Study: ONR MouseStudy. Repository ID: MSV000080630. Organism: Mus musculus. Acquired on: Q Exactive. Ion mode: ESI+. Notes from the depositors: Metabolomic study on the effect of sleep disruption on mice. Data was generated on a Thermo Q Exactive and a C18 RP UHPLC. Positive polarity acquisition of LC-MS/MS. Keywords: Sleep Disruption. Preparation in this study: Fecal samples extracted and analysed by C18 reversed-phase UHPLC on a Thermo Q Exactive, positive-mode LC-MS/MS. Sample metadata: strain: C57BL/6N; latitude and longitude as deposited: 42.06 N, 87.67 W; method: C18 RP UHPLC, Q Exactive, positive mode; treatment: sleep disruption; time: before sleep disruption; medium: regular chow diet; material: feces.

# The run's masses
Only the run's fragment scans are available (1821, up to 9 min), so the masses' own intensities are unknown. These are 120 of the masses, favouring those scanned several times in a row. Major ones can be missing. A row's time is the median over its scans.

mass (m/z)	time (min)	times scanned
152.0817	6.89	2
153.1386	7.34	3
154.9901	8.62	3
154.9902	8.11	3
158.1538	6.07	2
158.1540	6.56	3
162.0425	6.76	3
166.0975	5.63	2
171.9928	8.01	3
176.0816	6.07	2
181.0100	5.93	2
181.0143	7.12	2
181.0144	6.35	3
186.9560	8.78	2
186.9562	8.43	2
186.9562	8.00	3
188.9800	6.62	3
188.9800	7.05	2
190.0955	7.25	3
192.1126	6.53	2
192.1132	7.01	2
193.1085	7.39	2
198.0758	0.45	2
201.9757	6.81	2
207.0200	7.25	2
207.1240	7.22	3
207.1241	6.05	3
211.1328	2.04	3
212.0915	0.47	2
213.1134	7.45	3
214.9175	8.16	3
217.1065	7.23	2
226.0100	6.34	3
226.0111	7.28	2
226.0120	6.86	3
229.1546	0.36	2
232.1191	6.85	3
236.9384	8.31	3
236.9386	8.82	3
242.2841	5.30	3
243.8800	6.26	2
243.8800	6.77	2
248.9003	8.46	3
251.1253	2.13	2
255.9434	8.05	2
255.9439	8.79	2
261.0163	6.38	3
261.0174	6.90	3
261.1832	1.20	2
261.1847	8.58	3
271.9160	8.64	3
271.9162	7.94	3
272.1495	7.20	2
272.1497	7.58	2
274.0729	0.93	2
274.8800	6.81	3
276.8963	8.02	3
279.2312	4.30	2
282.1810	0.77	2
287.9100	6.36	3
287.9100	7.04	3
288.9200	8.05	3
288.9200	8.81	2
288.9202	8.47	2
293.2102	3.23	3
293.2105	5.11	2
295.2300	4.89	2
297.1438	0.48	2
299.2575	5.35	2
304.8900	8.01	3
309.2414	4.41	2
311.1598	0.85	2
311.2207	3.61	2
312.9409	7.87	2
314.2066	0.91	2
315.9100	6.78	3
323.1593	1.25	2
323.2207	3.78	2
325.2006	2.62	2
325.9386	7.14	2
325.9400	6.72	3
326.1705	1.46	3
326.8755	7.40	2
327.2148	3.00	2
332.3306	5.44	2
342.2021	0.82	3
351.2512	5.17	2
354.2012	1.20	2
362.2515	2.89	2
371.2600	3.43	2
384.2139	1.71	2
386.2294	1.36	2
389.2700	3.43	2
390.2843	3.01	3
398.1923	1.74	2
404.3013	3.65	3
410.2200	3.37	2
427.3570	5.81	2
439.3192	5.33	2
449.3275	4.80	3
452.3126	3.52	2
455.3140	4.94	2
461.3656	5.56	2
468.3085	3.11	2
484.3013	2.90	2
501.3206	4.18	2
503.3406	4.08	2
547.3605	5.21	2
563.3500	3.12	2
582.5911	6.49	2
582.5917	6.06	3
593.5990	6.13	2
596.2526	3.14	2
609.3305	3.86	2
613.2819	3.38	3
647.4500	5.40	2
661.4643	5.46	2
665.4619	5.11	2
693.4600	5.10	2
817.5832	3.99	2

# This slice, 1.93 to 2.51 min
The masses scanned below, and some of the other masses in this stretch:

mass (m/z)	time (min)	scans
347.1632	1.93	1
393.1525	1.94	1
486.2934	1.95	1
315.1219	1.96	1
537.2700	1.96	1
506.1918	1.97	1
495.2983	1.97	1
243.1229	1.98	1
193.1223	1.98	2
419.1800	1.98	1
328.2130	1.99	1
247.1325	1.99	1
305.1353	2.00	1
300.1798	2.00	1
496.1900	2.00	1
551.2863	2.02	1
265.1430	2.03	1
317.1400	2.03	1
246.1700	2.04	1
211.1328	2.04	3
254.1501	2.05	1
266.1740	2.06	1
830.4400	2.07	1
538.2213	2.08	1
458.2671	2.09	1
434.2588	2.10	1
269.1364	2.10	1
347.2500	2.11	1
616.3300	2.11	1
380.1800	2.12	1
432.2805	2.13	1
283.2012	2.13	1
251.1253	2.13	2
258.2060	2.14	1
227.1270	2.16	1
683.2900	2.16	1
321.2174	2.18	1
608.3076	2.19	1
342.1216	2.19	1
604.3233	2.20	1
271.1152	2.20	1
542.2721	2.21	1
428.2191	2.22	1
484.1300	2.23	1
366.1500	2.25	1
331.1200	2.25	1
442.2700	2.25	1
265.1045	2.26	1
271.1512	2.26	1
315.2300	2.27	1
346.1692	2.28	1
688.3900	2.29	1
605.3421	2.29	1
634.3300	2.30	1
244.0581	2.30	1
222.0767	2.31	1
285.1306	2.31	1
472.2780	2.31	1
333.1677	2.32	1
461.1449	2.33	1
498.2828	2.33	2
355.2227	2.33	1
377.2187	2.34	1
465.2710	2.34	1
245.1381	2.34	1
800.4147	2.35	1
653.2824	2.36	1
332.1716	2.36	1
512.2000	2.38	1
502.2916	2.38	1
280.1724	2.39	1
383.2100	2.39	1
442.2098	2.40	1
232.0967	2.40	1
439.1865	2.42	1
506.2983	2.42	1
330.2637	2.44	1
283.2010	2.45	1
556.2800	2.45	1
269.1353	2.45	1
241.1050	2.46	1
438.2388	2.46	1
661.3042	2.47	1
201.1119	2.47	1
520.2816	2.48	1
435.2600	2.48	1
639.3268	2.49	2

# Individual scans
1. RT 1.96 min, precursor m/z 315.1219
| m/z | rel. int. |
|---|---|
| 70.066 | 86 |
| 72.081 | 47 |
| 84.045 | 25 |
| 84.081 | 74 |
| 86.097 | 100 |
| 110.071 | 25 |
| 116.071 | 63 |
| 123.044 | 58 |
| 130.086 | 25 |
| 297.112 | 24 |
Neutral losses: H2O to 297.112. By mass alone: 116.071 C5H10NO2+, 86.097 C5H12N+, 84.081 C5H10N+, 84.045 C4H6NO+, 72.081 C4H10N+, 70.066 C4H8N+. Often a marker: 86.097 (leucine or isoleucine immonium), 84.081 (lysine or pipecolate immonium), 84.045 (glutamate or glutamine fragment); isomers are possible.

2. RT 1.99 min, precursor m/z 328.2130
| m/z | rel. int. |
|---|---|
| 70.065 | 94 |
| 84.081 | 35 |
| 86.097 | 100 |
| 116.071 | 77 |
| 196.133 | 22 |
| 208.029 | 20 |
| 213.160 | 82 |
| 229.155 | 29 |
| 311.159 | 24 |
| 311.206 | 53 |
By mass alone: 116.071 C5H10NO2+, 86.097 C5H12N+, 84.081 C5H10N+, 70.065 C4H8N+. Often a marker: 86.097 (leucine or isoleucine immonium), 84.081 (lysine or pipecolate immonium), 70.065 (proline immonium); isomers are possible.

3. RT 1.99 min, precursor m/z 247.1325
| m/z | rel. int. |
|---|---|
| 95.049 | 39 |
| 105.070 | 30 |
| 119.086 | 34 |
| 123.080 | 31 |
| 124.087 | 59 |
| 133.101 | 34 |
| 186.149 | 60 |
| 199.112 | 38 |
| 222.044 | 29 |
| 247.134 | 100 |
By mass alone: 133.101 C10H13+, 119.086 C9H11+, 105.070 C8H9+.

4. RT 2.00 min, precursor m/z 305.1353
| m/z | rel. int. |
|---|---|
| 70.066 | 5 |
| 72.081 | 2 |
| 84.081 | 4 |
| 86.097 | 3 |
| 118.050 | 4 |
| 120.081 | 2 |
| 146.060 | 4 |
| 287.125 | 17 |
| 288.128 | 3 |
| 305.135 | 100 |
Neutral losses: H2O to 287.125. By mass alone: 120.081 C8H10N+, 118.050 C4H8NO3+, 86.097 C5H12N+, 84.081 C5H10N+, 72.081 C4H10N+, 70.066 C4H8N+. Often a marker: 86.097 (leucine or isoleucine immonium), 84.081 (lysine or pipecolate immonium), 70.066 (proline immonium); isomers are possible. Tentative formulas, best first: C12H21N2O7+, score 0.29.

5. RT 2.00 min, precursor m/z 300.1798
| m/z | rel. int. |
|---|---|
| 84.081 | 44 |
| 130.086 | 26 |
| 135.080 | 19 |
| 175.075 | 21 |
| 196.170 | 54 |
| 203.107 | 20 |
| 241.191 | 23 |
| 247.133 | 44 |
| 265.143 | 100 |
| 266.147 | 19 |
The ion is C15H26NO5+. (p = 0.99).
Annotated peaks:
  135.080 = C9H11O+
  196.170 = C12H22NO+
  203.107 = C13H15O2+
  247.133 = C15H19O3+
  265.143 = C15H21O4+

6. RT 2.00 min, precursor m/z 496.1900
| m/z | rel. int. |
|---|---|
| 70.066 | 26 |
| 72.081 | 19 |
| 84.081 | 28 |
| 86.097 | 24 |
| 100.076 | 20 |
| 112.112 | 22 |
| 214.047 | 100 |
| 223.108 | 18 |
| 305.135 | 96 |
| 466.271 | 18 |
By mass alone: 112.112 C7H14N+, 86.097 C5H12N+, 84.081 C5H10N+, 72.081 C4H10N+, 70.066 C4H8N+. Often a marker: 86.097 (leucine or isoleucine immonium), 84.081 (lysine or pipecolate immonium), 70.066 (proline immonium); isomers are possible.

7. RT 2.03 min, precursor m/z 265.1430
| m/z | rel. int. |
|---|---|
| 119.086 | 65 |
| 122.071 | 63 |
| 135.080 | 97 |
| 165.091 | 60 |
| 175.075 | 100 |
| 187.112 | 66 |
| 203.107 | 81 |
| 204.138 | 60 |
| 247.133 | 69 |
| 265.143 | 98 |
Neutral losses: H2O to 247.133, C6H10O4 to 119.086. By mass alone: 119.086 C9H11+.

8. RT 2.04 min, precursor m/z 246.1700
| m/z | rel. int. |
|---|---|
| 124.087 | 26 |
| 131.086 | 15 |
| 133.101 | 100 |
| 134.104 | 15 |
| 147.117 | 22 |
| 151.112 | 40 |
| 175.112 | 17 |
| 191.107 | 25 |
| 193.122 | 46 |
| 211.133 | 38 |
C12H24NO4+; most likely C12H20O4 as [M+NH4]+. No structure assigned. (p = 0.97).
Chance of each structure for C12H20O4 [M+NH4]+:
  0.18 11-hydroxy-9,10-dihydrojasmonic acid, CC(O)CCCC1C(=O)CCC1CC(=O)O
  0.03 12-hydroxy-9,10-dihydrojasmonic acid, O=C(O)CC1CCC(=O)C1CCCCCO
  0.79 not listed
Annotated peaks:
  131.086 = C10H11+
  133.101 = C10H13+
  147.117 = C11H15+
  151.112 = C10H15O+
  175.112 = C12H15O+
  193.122 = C12H17O2+
  211.133 = C12H19O3+

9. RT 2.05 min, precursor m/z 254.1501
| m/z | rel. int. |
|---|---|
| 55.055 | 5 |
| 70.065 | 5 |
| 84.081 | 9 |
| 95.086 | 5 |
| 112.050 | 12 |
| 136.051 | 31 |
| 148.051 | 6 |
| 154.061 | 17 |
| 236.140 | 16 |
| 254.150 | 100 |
Best ion formula, uncertain: C12H20N3O3+. (p = 0.70).
Annotated peaks:
  55.055 = C4H7+
  70.065 = C4H8N+
  84.081 = C5H10N+
  95.086 = C7H11+
  112.050 = C4H6N3O+
  136.051 = C6H6N3O+
  154.061 = C6H8N3O2+
  236.140 = C12H18N3O2+
  254.150 = precursor

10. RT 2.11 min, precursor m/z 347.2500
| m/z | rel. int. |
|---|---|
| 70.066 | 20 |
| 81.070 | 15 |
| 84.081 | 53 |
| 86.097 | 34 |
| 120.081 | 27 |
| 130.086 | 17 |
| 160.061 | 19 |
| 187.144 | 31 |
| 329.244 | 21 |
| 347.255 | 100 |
By mass alone: 120.081 C8H10N+, 86.097 C5H12N+, 84.081 C5H10N+, 81.070 C6H9+, 70.066 C4H8N+. Often a marker: 120.081 (phenylalanine immonium), 86.097 (leucine or isoleucine immonium), 84.081 (lysine or pipecolate immonium); isomers are possible.

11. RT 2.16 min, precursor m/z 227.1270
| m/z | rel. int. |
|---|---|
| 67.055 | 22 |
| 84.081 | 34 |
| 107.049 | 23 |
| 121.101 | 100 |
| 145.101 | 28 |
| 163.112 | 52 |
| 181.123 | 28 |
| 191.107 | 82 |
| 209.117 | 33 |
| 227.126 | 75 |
Neutral losses: H2O to 209.117, 2 H2O to 191.107, CH2O2 to 181.123, CH2O2 + H2O to 163.112. By mass alone: 84.081 C5H10N+, 67.055 C5H7+. Often a marker: 84.081 (lysine or pipecolate immonium); isomers are possible.

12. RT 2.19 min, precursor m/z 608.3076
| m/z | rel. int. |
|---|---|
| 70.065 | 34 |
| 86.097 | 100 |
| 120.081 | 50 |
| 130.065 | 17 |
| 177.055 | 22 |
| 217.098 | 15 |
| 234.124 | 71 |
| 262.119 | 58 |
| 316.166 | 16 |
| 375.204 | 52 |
C27H42N7O9+; most likely C27H41N7O9 as [M+H]+. No structure assigned. (p = 0.97). Likely class: Polypeptides.
Annotated peaks:
  70.065 = C4H8N+
  86.097 = C5H12N+
  120.081 = C8H10N+
  130.065 = C9H8N+
  177.055 = C10H9O3+
  217.098 = C12H13N2O2+
  234.124 = C12H16N3O2+
  262.119 = C13H16N3O3+
  316.166 = C17H22N3O3+

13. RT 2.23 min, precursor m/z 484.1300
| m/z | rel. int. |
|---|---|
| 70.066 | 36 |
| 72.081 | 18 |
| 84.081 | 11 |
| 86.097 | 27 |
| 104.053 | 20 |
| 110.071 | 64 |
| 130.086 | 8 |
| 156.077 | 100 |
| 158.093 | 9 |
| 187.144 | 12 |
By mass alone: 86.097 C5H12N+, 84.081 C5H10N+, 72.081 C4H10N+, 70.066 C4H8N+. Often a marker: 86.097 (leucine or isoleucine immonium), 70.066 (proline immonium); isomers are possible.

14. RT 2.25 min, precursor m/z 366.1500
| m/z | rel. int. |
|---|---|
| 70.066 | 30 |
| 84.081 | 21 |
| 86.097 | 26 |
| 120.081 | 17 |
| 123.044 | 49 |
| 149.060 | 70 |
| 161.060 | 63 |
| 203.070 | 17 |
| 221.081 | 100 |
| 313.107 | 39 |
Reads as calcium adduct ion (CaC13H30N2O5S+). (p = 0.51)

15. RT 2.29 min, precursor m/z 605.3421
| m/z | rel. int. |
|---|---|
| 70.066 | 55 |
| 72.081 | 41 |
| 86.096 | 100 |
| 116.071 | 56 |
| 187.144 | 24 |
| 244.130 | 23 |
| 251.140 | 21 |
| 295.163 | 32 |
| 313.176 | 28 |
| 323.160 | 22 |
C27H49N4O11+; most likely C27H48N4O11 as [M+H]+. No structure assigned. (p = 0.89).
Annotated peaks:
  70.066 = C4H8N+
  72.081 = C4H10N+
  86.096 = C5H12N+
  116.071 = C5H10NO2+
  187.144 = C9H19N2O2+
  244.130 = C10H18N3O4+
  251.140 = C13H19N2O3+
  313.176 = C15H25N2O5+
  323.160 = C16H23N2O5+

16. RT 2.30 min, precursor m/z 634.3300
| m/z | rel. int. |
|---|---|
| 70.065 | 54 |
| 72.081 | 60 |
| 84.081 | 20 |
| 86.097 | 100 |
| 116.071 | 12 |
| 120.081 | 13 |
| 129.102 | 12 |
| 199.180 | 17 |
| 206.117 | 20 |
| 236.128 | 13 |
By mass alone: 120.081 C8H10N+, 116.071 C5H10NO2+, 86.097 C5H12N+, 84.081 C5H10N+, 72.081 C4H10N+, 70.065 C4H8N+. Often a marker: 86.097 (leucine or isoleucine immonium), 84.081 (lysine or pipecolate immonium), 70.065 (proline immonium); isomers are possible.

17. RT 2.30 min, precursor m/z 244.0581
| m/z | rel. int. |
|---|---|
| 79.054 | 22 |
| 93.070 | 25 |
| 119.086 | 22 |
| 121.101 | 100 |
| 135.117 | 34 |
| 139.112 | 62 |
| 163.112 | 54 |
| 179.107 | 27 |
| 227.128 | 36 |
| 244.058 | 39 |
Best ion formula, uncertain: C11H11NNaO4+. Another ion of the same compound would help confirm this. Some main peaks are unassigned, so the spectrum may be mixed.

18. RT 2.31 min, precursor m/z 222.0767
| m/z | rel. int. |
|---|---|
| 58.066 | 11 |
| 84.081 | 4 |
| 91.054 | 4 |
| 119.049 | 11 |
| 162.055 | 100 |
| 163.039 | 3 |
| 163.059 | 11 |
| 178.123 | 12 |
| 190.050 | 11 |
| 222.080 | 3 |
Best ion formula, uncertain: C11H12NO4+. (p = 0.81).
Chance of each structure for C11H11NO4 [M+H]+:
  0.11 Methyl 5-hydroxyoxindole-3-acetate, COC(=O)CC1C(=O)Nc2ccc(O)cc21
  0.89 not listed
Annotated peaks:
  58.066 = C3H8N+
  91.054 = C7H7+
  119.049 = C8H7O+
  162.055 = C9H8NO2+
  190.050 = C10H8NO3+

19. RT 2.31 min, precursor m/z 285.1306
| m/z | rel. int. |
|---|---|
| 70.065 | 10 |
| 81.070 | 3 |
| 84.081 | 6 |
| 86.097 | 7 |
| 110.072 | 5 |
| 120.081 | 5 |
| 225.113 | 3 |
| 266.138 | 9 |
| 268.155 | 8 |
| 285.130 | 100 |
By mass alone: 120.081 C8H10N+, 86.097 C5H12N+, 84.081 C5H10N+, 81.070 C6H9+, 70.065 C4H8N+. Often a marker: 120.081 (phenylalanine immonium), 86.097 (leucine or isoleucine immonium), 84.081 (lysine or pipecolate immonium); isomers are possible.

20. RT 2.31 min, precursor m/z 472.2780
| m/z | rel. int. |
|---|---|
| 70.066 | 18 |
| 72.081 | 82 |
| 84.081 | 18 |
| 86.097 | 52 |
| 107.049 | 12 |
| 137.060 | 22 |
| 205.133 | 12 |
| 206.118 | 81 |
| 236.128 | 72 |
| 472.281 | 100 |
C26H38N3O5+; most likely C26H37N3O5 as [M+H]+. No structure assigned. (p = 0.83). Likely class: Phenols. This scan alone may not settle the call.
Chance of each structure for C26H37N3O5 [M+H]+:
  0.10 COc1cc(CCC(=O)NCCCN(CCCCN)C(=O)CCc2ccc(O)cc2)ccc1O (in silico)
  0.04 COc1cc(CCC(=O)N(CCCCN)CCCNC(=O)CCc2ccc(O)cc2)ccc1O (in silico)
  0.86 not listed
Annotated peaks:
  70.066 = C4H8N+
  72.081 = C4H10N+
  84.081 = C5H10N+
  86.097 = C5H12N+
  107.049 = C7H7O+
  137.060 = C8H9O2+
  205.133 = C12H17N2O+
  206.118 = C12H16NO2+
  236.128 = C13H18NO3+
  472.281 = precursor

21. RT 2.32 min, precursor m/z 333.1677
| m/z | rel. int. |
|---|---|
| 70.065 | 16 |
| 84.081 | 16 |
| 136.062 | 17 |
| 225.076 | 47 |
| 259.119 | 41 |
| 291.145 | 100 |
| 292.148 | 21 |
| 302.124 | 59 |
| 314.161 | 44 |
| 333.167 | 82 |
Neutral losses: CH5N to 302.124. By mass alone: 84.081 C5H10N+, 70.065 C4H8N+. Often a marker: 84.081 (lysine or pipecolate immonium), 70.065 (proline immonium); isomers are possible.

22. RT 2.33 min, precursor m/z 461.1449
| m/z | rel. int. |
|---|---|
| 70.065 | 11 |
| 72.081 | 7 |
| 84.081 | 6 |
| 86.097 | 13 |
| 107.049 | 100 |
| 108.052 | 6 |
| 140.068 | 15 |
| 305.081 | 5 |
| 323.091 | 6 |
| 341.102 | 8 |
By mass alone: 86.097 C5H12N+, 84.081 C5H10N+, 72.081 C4H10N+, 70.065 C4H8N+.

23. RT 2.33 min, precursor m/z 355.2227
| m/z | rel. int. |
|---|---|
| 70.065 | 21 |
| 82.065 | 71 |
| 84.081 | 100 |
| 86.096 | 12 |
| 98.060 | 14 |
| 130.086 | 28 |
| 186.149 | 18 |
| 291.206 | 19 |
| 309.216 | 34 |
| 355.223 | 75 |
C18H31N2O5+; most likely C18H30N2O5 as [M+H]+. No structure assigned. This scan alone may not settle the call. (p = 0.72).
Annotated peaks:
  70.065 = C4H8N+
  82.065 = C5H8N+
  84.081 = C5H10N+
  86.096 = C5H12N+
  98.060 = C5H8NO+
  130.086 = C6H12NO2+
  186.149 = C10H20NO2+
  291.206 = C17H27N2O2+
  309.216 = C17H29N2O3+
  355.223 = precursor

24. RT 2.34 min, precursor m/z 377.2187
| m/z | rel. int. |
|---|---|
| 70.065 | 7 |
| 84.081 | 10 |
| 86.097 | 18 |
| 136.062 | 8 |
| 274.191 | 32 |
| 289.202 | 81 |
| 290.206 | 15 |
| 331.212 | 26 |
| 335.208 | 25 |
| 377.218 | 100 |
Neutral losses: C2H2O to 335.208, CH2O2 to 331.212. Tentative formulas, best first: C19H29N4O4+, score 0.60. Top candidate: [M+H]+ of C19H28N4O4. If C19H29N4O4+: assigned ions: 335.208 C17H27N4O3+, 331.212 C18H27N4O2+, 289.202 C16H25N4O+, 274.191 C16H24N3O+, 136.062 C4H10NO4+, 86.097 C5H12N+, 84.081 C5H10N+, 70.065 C4H8N+.

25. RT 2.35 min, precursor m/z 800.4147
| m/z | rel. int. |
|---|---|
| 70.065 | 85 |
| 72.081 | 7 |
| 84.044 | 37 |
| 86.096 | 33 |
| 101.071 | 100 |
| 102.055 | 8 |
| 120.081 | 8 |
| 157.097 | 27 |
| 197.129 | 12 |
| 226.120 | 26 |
C34H58N9O13+; most likely C34H57N9O13 as [M+H]+. No structure assigned. (p = 0.76).
Annotated peaks:
  70.065 = C4H8N+
  72.081 = C4H10N+
  84.044 = C4H6NO+
  86.096 = C5H12N+
  101.071 = C4H9N2O+
  102.055 = C4H8NO2+
  120.081 = C8H10N+
  157.097 = C7H13N2O2+
  197.129 = C10H17N2O2+
  226.120 = C10H16N3O3+

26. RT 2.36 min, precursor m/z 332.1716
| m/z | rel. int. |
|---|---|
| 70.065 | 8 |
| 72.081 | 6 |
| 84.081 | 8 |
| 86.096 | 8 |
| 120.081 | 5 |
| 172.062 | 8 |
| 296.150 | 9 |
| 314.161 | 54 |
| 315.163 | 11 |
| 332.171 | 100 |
Best ion formula, uncertain: C15H26NO7+. Another ion of the same compound would help confirm this. (p = 0.55).
Annotated peaks:
  70.065 = C4H8N+
  72.081 = C4H10N+
  84.081 = C5H10N+
  86.096 = C5H12N+
  120.081 = C8H10N+
  296.150 = C15H22NO5+
  314.161 = C15H24NO6+
  332.171 = precursor

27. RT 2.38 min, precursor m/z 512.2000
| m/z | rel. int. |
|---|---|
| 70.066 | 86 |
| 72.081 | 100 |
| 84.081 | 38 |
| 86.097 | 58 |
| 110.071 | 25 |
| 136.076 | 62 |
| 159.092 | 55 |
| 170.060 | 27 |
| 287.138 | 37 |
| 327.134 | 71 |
Best ion formula, uncertain: C26H30N3O8+. This scan alone may not settle the call. (p = 0.72).
Annotated peaks:
  70.066 = C4H8N+
  72.081 = C4H10N+
  84.081 = C5H10N+
  86.097 = C5H12N+
  110.071 = C5H8N3+
  136.076 = C8H10NO+
  159.092 = C10H11N2+
  170.060 = C11H8NO+
  287.138 = C16H19N2O3+
  327.134 = C18H19N2O4+

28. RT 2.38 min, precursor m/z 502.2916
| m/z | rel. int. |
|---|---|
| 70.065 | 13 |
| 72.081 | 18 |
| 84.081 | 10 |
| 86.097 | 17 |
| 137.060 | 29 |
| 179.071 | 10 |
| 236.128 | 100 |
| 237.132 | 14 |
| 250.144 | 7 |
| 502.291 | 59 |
C27H40N3O6+; most likely C27H39N3O6 as [M+H]+. No structure assigned. (p = 0.86). Likely class: Phenols.
Chance of each structure for C27H39N3O6 [M+H]+:
  0.11 COc1cc(CCC(=O)NCCCCNCCCNC(=O)CCc2ccc(O)c(OC)c2)ccc1O (in silico)
  0.07 COc1ccc(CCC(=O)NCCCCNCCCNC(=O)CCc2ccc(OC)c(O)c2)cc1O (in silico)
  0.82 not listed
Annotated peaks:
  70.065 = C4H8N+
  72.081 = C4H10N+
  84.081 = C5H10N+
  86.097 = C5H12N+
  137.060 = C8H9O2+
  179.071 = C10H11O3+
  236.128 = C13H18NO3+
  250.144 = C14H20NO3+
  502.291 = precursor

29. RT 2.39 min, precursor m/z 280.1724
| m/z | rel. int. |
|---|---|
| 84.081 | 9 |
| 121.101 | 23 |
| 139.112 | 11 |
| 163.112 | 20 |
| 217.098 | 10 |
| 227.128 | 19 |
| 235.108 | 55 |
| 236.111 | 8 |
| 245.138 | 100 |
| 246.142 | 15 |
By mass alone: 84.081 C5H10N+.

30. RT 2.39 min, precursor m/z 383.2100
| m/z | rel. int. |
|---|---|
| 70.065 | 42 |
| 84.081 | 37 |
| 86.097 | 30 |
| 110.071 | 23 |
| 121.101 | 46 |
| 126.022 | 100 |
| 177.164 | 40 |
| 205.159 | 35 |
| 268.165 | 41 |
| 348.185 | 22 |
By mass alone: 86.097 C5H12N+, 84.081 C5H10N+, 70.065 C4H8N+. Often a marker: 86.097 (leucine or isoleucine immonium), 84.081 (lysine or pipecolate immonium), 70.065 (proline immonium); isomers are possible.

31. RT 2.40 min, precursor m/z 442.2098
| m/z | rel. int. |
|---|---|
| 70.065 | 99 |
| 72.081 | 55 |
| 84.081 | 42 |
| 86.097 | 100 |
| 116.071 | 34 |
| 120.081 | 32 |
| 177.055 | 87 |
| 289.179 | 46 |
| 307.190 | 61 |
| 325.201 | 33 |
Best ion formula, uncertain: C18H36NO9S+. The call may need more than this one scan. (p = 0.56).
Annotated peaks:
  177.055 = C10H9O3+

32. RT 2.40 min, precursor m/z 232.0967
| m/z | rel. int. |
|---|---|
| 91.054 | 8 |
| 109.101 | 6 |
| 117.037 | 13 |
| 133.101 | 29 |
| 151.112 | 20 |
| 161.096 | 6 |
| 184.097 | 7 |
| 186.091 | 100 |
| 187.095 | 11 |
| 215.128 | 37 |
The ion is C13H14NO3+. (p = 0.97).
Chance of each structure for C13H13NO3 [M+H]+:
  0.06 2-(furan-2-ylamino)-3-phenylpropanoic acid, O=C(O)C(Cc1ccccc1)Nc1ccco1
  0.05 O=C(O)C(Cc1ccccc1)N1CC=CC1=O (in silico)
  0.89 not listed
Annotated peaks:
  91.054 = C7H7+
  133.101 = C10H13+
  161.096 = C11H13O+
  186.091 = C12H12NO+

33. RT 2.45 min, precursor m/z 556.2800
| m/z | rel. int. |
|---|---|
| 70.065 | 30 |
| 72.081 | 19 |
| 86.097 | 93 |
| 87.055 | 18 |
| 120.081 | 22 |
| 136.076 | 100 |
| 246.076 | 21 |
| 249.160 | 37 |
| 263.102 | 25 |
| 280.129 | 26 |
C28H38N5O7+; most likely C28H37N5O7 as [M+H]+. No structure assigned. (p = 0.98). Likely class: Polypeptides.
Chance of each structure for C28H37N5O7 [M+H]+:
  0.12 CCC(C)C(N)C(=O)NC(Cc1ccc(O)cc1)C(=O)NC(CC(N)=O)C(=O)NC(Cc1ccccc1)C(=O)O (in silico)
  0.88 not listed
Annotated peaks:
  70.065 = C4H8N+
  72.081 = C4H10N+
  86.097 = C5H12N+
  87.055 = C3H7N2O+
  120.081 = C8H10N+
  136.076 = C8H10NO+
  249.160 = C14H21N2O2+
  263.102 = C13H15N2O4+
  280.129 = C13H18N3O4+

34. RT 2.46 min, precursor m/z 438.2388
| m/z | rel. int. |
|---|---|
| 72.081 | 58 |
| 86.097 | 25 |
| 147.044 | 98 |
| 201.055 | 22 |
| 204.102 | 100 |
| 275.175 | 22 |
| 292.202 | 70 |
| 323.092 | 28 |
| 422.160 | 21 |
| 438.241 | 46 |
Likely Dicoumaroyl Spermidine, O=C(C=Cc1ccc(O)cc1)NCCCCNCCCNC(=O)C=Cc1ccc(O)cc1 or a close isomer (C25H31N3O4, [M+H]+). (p = 0.81).
Chance of each structure for C25H31N3O4 [M+H]+:
  0.42 Dicoumaroyl Spermidine, O=C(C=Cc1ccc(O)cc1)NCCCCNCCCNC(=O)C=Cc1ccc(O)cc1
  0.10 O=C1CC(c2ccc(O)cc2)NCCCN(C(=O)C=Cc2ccc(O)cc2)CCCCN1
  0.48 not listed
Annotated peaks:
  72.081 = C4H10N+
  86.097 = C5H12N+
  147.044 = C9H7O2+
  201.055 = C12H9O3+
  204.102 = C12H14NO2+
  275.175 = C16H23N2O2+
  292.202 = C16H26N3O2+
  438.241 = precursor

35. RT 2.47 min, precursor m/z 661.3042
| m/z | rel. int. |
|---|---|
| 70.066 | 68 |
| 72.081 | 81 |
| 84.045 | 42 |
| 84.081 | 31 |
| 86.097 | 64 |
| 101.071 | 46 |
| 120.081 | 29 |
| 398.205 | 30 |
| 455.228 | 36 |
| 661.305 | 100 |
C30H46N4NaO11+; most likely C30H46N4O11 as [M+Na]+. No structure assigned. This scan alone may not settle the call. (p = 0.84).
Chance of each structure for C30H46N4O11 [M+Na]+:
  0.08 CC(C)CC(NC(=O)C(NCC(=O)C(O)C(O)C(O)CO)C(C)O)C(=O)NC(Cc1ccccc1)C(=O)N1CCCC1C(=O)O (in silico)
  0.06 CC(C)CC(NC(=O)C1CCCN1C(=O)C(NCC(=O)C(O)C(O)C(O)CO)C(C)O)C(=O)NC(Cc1ccccc1)C(=O)O (in silico)
  0.86 not listed
Annotated peaks:
  70.066 = C4H8N+
  72.081 = C4H10N+
  84.045 = C4H6NO+
  84.081 = C5H10N+
  86.097 = C5H12N+
  101.071 = C4H9N2O+
  120.081 = C8H10N+
  661.305 = precursor

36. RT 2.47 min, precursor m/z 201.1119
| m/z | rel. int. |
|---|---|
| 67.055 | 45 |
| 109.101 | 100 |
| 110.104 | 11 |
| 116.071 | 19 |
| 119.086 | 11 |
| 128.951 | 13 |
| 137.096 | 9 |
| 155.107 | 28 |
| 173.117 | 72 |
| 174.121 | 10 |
[M+H]+ of C10H16O4; best candidate, uncertain: Camphoric acid, CC1(C(=O)O)CCC(C(=O)O)C1(C)C. (p = 0.61).
Chance of each structure for C10H16O4 [M+H]+:
  0.61 Camphoric acid, CC1(C(=O)O)CCC(C(=O)O)C1(C)C
  0.39 not listed
Annotated peaks:
  67.055 = C5H7+
  109.101 = C8H13+
  119.086 = C9H11+
  137.096 = C9H13O+
  155.107 = C9H15O2+
  173.117 = C9H17O3+

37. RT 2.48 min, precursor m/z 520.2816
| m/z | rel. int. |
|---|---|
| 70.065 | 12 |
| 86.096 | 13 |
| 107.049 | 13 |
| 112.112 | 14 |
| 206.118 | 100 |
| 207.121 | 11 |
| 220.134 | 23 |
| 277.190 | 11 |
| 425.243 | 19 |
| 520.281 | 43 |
By mass alone: 112.112 C7H14N+, 86.096 C5H12N+, 70.065 C4H8N+.

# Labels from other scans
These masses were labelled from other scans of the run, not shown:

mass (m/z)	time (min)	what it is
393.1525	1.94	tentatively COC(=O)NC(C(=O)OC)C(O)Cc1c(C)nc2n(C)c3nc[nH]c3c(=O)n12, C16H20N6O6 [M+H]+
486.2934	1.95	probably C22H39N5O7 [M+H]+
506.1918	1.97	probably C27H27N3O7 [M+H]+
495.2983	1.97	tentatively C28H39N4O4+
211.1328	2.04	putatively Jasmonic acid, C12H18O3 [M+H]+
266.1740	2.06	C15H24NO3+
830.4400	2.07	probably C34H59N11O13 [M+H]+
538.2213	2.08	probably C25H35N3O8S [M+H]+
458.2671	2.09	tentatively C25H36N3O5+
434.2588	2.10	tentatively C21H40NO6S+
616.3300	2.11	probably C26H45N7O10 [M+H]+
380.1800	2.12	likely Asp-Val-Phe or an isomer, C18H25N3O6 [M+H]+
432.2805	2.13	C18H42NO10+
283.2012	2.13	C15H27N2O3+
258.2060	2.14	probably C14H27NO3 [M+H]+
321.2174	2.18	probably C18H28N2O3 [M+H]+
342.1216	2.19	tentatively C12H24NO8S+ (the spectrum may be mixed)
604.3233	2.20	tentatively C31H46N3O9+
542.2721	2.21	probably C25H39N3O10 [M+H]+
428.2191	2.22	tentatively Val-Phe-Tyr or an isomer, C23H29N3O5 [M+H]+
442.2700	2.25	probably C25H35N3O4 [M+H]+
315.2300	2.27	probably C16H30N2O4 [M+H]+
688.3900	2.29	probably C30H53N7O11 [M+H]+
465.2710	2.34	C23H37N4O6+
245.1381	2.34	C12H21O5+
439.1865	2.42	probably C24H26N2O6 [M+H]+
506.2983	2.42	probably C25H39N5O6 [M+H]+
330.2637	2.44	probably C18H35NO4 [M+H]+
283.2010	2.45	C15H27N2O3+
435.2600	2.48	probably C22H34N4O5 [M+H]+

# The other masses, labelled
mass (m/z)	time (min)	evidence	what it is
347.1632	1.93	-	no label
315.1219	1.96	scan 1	no label
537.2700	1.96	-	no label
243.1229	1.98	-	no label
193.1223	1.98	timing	probably [M+H-H2O]+ of the molecule that gives 211.1328 (putatively Jasmonic acid)
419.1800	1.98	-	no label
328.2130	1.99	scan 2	no label
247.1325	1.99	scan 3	no label
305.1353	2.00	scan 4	no label
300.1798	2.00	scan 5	C15H26NO5+
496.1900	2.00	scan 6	no label
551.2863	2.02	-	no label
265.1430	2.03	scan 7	no label
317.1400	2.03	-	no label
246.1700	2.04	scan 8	probably C12H20O4 [M+NH4]+
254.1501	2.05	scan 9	tentatively C12H20N3O3+
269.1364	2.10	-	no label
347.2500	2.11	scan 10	no label
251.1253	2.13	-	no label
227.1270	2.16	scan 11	no label
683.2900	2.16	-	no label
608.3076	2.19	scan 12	probably C27H41N7O9 [M+H]+
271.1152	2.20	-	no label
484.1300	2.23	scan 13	no label
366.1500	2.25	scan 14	probably a calcium adduct ion
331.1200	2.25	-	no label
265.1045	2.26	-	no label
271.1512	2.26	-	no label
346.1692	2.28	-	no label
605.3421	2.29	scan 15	probably C27H48N4O11 [M+H]+
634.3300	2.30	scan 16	no label
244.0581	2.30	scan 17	tentatively C11H11NNaO4+ (the spectrum may be mixed)
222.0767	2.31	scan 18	tentatively C11H12NO4+
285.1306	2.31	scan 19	no label
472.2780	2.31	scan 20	probably C26H37N3O5 [M+H]+
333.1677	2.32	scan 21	no label
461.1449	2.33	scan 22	no label
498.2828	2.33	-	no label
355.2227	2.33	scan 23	probably C18H30N2O5 [M+H]+
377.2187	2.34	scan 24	no label
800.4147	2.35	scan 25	probably C34H57N9O13 [M+H]+
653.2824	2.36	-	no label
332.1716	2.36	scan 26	tentatively C15H26NO7+
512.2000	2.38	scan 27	tentatively C26H30N3O8+
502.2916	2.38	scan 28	probably C27H39N3O6 [M+H]+
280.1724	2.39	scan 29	no label
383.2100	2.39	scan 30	no label
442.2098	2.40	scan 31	tentatively C18H36NO9S+
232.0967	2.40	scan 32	C13H14NO3+
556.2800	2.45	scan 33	probably C28H37N5O7 [M+H]+
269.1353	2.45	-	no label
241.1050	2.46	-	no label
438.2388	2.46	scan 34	likely Dicoumaroyl Spermidine or an isomer, C25H31N3O4 [M+H]+
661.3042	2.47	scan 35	probably C30H46N4O11 [M+Na]+
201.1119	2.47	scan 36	tentatively Camphoric acid, C10H16O4 [M+H]+
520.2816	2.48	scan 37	no label
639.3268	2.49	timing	probably [M+H]+ of the molecule that gives 661.3042 (C30H46N4O11)

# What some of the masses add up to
- At 2.04 min, 2 masses probably come from one molecule, putatively Jasmonic acid (C12H18O3): 211.1328 [M+H]+ and 193.1223 [M+H-H2O]+.
- At 2.47 min, 2 masses probably come from one molecule, C30H46N4O11: 661.3042 [M+Na]+ and 639.3268 [M+H]+.